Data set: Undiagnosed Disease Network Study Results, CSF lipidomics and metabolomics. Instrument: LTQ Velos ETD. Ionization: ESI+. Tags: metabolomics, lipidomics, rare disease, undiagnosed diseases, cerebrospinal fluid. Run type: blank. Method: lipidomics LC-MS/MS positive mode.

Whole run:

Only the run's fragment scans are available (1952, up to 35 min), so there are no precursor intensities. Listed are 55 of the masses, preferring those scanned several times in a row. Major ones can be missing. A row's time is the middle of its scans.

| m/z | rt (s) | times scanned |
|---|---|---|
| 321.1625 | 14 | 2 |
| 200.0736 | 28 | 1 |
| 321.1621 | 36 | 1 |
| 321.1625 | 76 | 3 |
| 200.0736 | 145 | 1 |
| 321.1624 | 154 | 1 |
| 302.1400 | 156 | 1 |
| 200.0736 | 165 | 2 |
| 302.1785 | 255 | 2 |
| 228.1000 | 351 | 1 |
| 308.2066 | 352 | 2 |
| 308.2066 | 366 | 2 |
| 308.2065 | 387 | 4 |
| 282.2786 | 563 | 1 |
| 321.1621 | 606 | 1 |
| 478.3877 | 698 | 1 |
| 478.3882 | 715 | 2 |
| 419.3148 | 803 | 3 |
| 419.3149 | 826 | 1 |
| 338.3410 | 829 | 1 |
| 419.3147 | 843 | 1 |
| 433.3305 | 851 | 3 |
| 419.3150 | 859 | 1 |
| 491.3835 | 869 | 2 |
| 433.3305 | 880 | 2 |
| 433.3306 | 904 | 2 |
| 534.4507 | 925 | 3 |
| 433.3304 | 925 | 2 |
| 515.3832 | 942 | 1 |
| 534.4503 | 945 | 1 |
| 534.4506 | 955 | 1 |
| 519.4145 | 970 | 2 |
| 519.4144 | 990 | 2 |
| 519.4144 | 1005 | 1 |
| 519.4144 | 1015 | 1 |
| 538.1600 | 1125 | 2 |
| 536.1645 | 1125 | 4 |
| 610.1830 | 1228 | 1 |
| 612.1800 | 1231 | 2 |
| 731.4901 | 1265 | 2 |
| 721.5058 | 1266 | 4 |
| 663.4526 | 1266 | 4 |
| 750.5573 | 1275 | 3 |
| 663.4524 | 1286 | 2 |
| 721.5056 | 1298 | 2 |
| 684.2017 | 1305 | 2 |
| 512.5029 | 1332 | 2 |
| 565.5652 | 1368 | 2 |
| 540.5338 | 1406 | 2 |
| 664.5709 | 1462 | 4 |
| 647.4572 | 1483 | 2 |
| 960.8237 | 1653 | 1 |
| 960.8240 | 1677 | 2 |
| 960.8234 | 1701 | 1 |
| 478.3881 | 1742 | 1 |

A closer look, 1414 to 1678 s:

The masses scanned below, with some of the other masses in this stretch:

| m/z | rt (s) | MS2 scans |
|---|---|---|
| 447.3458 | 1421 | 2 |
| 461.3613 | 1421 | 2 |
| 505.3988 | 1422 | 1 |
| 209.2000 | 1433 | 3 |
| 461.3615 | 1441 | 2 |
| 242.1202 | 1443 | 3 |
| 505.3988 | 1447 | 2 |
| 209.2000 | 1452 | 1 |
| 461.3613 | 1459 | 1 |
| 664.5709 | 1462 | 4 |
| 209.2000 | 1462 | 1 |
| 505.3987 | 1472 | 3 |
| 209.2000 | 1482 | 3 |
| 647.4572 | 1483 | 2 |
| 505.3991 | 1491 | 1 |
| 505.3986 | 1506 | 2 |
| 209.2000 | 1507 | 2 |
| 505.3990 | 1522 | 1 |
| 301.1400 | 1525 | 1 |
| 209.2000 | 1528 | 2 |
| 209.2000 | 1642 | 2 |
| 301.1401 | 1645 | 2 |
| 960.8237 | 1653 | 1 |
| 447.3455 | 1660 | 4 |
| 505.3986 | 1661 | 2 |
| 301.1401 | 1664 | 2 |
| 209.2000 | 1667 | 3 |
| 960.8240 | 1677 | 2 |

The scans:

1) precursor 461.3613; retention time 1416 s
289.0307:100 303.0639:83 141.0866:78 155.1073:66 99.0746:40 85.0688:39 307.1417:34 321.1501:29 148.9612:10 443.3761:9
Ion formula C29H49O4+; adduct and structure open. A better scan would help confirm this. Some main peaks are unassigned, so the spectrum may be mixed.

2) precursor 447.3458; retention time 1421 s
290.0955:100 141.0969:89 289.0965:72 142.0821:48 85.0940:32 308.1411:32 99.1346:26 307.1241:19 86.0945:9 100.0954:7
Best ion formula, uncertain: C28H47O4+. A better scan would help confirm this. Some main peaks are unassigned, so the spectrum may be mixed.

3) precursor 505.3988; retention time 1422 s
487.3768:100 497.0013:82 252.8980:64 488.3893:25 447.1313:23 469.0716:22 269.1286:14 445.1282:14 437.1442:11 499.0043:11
Best ion formula, uncertain: C30H53N2O4+. A better scan would help confirm this. Some main peaks are unassigned, so the spectrum may be mixed.

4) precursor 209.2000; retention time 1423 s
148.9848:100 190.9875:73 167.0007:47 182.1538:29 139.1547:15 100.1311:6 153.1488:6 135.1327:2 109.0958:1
Best ion formula, uncertain: C13H25N2+. A better scan would help confirm this. Some main peaks are unassigned, so the spectrum may be mixed.

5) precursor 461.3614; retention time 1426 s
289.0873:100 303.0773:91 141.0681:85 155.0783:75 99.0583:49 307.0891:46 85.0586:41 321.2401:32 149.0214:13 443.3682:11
Ion formula C29H49O4+; adduct and structure open. A better scan would help confirm this. Some main peaks are unassigned, so the spectrum may be mixed.

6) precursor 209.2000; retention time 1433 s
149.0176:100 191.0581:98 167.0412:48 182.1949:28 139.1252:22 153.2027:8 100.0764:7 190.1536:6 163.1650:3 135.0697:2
Ion formula C13H25N2+; adduct and structure open. A better scan would help confirm this. Some main peaks are unassigned, so the spectrum may be mixed.

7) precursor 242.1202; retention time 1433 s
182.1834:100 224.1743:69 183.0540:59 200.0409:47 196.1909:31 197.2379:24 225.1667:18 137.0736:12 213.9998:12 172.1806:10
No formula scored well. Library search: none.

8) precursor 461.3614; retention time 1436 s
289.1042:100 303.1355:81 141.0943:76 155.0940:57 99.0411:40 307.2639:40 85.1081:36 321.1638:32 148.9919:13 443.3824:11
Ion formula C29H49O4+; adduct and structure open. A better scan would help confirm this. Some main peaks are unassigned, so the spectrum may be mixed.

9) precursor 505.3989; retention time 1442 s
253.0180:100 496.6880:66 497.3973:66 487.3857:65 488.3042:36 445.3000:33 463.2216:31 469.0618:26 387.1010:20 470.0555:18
Best ion formula, uncertain: C30H53N2O4+. A better scan would help confirm this.

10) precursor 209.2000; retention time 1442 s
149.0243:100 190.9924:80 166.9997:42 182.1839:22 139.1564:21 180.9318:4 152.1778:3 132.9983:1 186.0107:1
Best ion formula, uncertain: C13H25N2+. A better scan would help confirm this. Some main peaks are unassigned, so the spectrum may be mixed.

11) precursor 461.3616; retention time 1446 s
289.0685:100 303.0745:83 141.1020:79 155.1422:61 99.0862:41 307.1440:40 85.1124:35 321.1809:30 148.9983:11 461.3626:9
Ion formula C29H49O4+; adduct and structure open. A better scan would help confirm this. Some main peaks are unassigned, so the spectrum may be mixed.

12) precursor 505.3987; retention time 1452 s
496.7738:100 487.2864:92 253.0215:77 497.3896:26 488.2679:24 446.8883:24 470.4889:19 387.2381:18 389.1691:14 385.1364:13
Best ion formula, uncertain: C30H53N2O4+. A better scan would help confirm this. Some main peaks are unassigned, so the spectrum may be mixed.

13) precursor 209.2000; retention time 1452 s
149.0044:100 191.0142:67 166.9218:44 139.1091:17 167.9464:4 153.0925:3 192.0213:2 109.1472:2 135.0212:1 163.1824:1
Ion formula C13H25N2+; adduct and structure open. A better scan would help confirm this. Some main peaks are unassigned, so the spectrum may be mixed.

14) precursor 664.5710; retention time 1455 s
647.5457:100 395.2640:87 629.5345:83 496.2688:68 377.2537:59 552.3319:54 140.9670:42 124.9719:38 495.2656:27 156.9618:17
Reads as inorganic or metal-containing ion. A better scan would help confirm this.

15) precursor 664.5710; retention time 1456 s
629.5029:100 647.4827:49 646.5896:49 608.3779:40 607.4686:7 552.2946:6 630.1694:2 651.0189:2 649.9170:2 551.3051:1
Reads as inorganic or metal-containing ion. A better scan would help confirm this.

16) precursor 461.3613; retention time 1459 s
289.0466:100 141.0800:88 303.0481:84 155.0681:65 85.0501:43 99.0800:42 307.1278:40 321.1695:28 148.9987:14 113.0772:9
Ion formula C29H49O4+; adduct and structure open. A better scan would help confirm this. Some main peaks are unassigned, so the spectrum may be mixed.

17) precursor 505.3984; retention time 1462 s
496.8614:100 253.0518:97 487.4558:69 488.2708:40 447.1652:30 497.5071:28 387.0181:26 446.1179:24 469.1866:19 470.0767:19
Best ion formula, uncertain: C30H53N2O4+. A better scan would help confirm this.

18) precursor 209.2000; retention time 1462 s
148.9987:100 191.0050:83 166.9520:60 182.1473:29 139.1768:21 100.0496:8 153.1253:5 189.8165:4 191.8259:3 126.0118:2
Best ion formula, uncertain: C13H25N2+. A better scan would help confirm this. Some main peaks are unassigned, so the spectrum may be mixed.

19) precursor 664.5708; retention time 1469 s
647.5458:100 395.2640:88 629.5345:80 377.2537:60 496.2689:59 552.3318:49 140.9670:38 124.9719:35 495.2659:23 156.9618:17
Neutral losses: NH3 to 647.5458, H2O + NH3 to 629.5345. Ranked ion formulas (unconfirmed): C37H78NO8+ 0.45. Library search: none.

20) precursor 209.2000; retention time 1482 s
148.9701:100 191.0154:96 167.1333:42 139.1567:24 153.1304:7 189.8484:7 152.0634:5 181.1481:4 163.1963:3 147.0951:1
Best ion formula, uncertain: C13H25N2+. A better scan would help confirm this. Some main peaks are unassigned, so the spectrum may be mixed.

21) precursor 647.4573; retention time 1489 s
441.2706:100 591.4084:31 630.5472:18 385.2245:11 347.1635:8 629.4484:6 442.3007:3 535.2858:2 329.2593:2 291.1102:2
Ion formula C42H64O3P+; adduct and structure open. A better scan would help confirm this.

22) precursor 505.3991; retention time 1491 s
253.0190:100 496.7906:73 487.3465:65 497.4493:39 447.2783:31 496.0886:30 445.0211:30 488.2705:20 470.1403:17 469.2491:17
Best ion formula, uncertain: C30H53N2O4+. A better scan would help confirm this. Some main peaks are unassigned, so the spectrum may be mixed.

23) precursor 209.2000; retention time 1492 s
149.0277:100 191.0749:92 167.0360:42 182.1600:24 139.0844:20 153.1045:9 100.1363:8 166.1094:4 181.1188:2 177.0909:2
Best ion formula, uncertain: C13H25N2+. A better scan would help confirm this. Some main peaks are unassigned, so the spectrum may be mixed.

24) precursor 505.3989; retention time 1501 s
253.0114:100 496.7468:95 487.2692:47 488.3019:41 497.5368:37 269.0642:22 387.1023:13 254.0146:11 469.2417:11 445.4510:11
Best ion formula, uncertain: C30H53N2O4+. A better scan would help confirm this. Some main peaks are unassigned, so the spectrum may be mixed.

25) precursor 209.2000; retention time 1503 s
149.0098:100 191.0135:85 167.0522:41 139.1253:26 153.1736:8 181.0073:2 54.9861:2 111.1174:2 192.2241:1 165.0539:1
Ion formula C13H25N2+; adduct and structure open. A better scan would help confirm this. Some main peaks are unassigned, so the spectrum may be mixed.

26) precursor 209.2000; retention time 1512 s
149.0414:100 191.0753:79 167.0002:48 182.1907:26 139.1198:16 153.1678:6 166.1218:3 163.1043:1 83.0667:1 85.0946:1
Ion formula C13H25N2+; adduct and structure open. A better scan would help confirm this. Some main peaks are unassigned, so the spectrum may be mixed.

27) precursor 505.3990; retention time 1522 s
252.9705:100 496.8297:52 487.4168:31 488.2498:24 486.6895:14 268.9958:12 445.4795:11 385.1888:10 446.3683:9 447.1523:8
Best ion formula, uncertain: C30H53N2O4+. A better scan would help confirm this. Some main peaks are unassigned, so the spectrum may be mixed.

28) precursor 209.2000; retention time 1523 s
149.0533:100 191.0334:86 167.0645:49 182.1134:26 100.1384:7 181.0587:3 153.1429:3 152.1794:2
Ion formula C13H25N2+; adduct and structure open. A better scan would help confirm this. Some main peaks are unassigned, so the spectrum may be mixed.

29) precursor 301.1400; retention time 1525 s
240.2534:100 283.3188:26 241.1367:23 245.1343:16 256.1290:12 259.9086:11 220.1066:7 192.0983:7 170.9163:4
Ion formula C16H22NaO4+; adduct and structure open. Another ion of the same compound would help confirm this.

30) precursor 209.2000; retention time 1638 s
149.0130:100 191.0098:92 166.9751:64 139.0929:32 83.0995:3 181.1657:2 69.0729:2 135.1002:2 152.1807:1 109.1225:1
Ion formula C13H25N2+; adduct and structure open. A better scan would help confirm this. Some main peaks are unassigned, so the spectrum may be mixed.

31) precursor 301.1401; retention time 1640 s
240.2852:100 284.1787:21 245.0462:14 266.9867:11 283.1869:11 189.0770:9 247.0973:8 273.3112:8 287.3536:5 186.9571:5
Best ion formula, uncertain: C16H22NaO4+. A better scan would help confirm this.

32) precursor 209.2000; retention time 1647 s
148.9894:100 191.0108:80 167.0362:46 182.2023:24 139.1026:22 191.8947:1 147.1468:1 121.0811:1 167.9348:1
Ion formula C13H25N2+; adduct and structure open. A better scan would help confirm this. Some main peaks are unassigned, so the spectrum may be mixed.

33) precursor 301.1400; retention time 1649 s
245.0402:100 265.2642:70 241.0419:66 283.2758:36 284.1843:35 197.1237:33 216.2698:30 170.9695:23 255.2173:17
Best ion formula, uncertain: C16H22NaO4+. A better scan would help confirm this.

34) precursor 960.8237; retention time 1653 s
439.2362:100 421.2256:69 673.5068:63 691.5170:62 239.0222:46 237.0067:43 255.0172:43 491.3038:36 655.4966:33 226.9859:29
No formula scored well. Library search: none.

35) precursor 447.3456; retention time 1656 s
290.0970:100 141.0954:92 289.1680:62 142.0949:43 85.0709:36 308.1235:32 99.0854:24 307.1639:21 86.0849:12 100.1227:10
Best ion formula, uncertain: C28H47O4+. A better scan would help confirm this. Some main peaks are unassigned, so the spectrum may be mixed.

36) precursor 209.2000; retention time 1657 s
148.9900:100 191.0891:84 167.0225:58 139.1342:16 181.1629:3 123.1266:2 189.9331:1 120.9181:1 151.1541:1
Ion formula C13H25N2+; adduct and structure open. A better scan would help confirm this. Some main peaks are unassigned, so the spectrum may be mixed.

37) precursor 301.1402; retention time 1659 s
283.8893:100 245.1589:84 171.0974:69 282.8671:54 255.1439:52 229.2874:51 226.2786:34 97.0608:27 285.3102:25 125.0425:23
Best ion formula, uncertain: C16H22NaO4+. A better scan would help confirm this.

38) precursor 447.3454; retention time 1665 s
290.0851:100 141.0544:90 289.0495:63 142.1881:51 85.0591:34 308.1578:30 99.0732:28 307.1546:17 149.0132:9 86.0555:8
Best ion formula, uncertain: C28H47O4+. A better scan would help confirm this. Some main peaks are unassigned, so the spectrum may be mixed.

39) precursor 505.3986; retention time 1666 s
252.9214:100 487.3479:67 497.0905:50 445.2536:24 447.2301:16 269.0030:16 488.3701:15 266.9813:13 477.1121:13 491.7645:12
Best ion formula, uncertain: C30H53N2O4+. A better scan would help confirm this. Some main peaks are unassigned, so the spectrum may be mixed.

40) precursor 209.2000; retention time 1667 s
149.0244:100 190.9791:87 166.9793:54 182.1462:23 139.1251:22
Ion formula C13H25N2+; adduct and structure open. A better scan would help confirm this. Some main peaks are unassigned, so the spectrum may be mixed.

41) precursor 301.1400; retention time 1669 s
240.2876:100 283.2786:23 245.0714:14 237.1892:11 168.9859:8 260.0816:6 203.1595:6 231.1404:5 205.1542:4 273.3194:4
Best ion formula, uncertain: C16H22NaO4+. A better scan would help confirm this.

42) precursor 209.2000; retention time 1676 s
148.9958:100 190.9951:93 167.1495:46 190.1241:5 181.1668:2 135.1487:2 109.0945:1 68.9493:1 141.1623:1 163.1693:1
Ion formula C13H25N2+; adduct and structure open. A better scan would help confirm this. Some main peaks are unassigned, so the spectrum may be mixed.

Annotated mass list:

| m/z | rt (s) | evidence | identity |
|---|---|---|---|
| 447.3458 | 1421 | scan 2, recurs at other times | tentatively C28H47O4+ (the spectrum may be mixed) (perhaps background, or a peak's tail) |
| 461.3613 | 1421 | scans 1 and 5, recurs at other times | probably C29H49O4+ (the spectrum may be mixed) (perhaps background, or a peak's tail) |
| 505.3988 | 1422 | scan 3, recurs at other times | tentatively C30H53N2O4+ (the spectrum may be mixed) (perhaps background, or a peak's tail) |
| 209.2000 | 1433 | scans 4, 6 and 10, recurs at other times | tentatively C13H25N2+ (the spectrum may be mixed) (perhaps background, or a peak's tail) |
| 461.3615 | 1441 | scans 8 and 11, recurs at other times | probably C29H49O4+ (the spectrum may be mixed) (perhaps background, or a peak's tail) |
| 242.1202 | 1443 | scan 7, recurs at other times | unknown (perhaps background, or a peak's tail) |
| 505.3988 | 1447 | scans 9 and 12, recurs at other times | tentatively C30H53N2O4+ (perhaps background, or a peak's tail) |
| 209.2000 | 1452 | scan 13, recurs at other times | probably C13H25N2+ (the spectrum may be mixed) (perhaps background, or a peak's tail) |
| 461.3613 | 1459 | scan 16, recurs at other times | probably C29H49O4+ (the spectrum may be mixed) (perhaps background, or a peak's tail) |
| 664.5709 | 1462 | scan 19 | unknown |
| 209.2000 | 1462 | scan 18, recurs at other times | tentatively C13H25N2+ (the spectrum may be mixed) (perhaps background, or a peak's tail) |
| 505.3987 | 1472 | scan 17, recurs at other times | tentatively C30H53N2O4+ (perhaps background, or a peak's tail) |
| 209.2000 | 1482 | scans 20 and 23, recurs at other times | tentatively C13H25N2+ (the spectrum may be mixed) (perhaps background, or a peak's tail) |
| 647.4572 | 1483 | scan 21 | probably C42H64O3P+ |
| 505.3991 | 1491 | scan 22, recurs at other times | tentatively C30H53N2O4+ (the spectrum may be mixed) (perhaps background, or a peak's tail) |
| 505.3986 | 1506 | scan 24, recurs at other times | tentatively C30H53N2O4+ (the spectrum may be mixed) (perhaps background, or a peak's tail) |
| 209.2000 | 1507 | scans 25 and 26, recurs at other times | probably C13H25N2+ (the spectrum may be mixed) (perhaps background, or a peak's tail) |
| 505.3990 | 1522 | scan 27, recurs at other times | tentatively C30H53N2O4+ (the spectrum may be mixed) (perhaps background, or a peak's tail) |
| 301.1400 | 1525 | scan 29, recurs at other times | probably C16H22NaO4+ (perhaps background, or a peak's tail) |
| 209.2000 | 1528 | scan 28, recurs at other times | probably C13H25N2+ (the spectrum may be mixed) (perhaps background, or a peak's tail) |
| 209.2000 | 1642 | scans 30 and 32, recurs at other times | probably C13H25N2+ (the spectrum may be mixed) (perhaps background, or a peak's tail) |
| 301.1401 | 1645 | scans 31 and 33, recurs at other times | tentatively C16H22NaO4+ (perhaps background, or a peak's tail) |
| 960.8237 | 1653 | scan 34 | unknown |
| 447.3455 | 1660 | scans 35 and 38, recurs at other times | tentatively C28H47O4+ (the spectrum may be mixed) (perhaps background, or a peak's tail) |
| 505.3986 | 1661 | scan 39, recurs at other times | tentatively C30H53N2O4+ (the spectrum may be mixed) (perhaps background, or a peak's tail) |
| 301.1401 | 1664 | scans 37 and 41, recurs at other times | tentatively C16H22NaO4+ (perhaps background, or a peak's tail) |
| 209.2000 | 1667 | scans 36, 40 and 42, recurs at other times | probably C13H25N2+ (the spectrum may be mixed) (perhaps background, or a peak's tail) |
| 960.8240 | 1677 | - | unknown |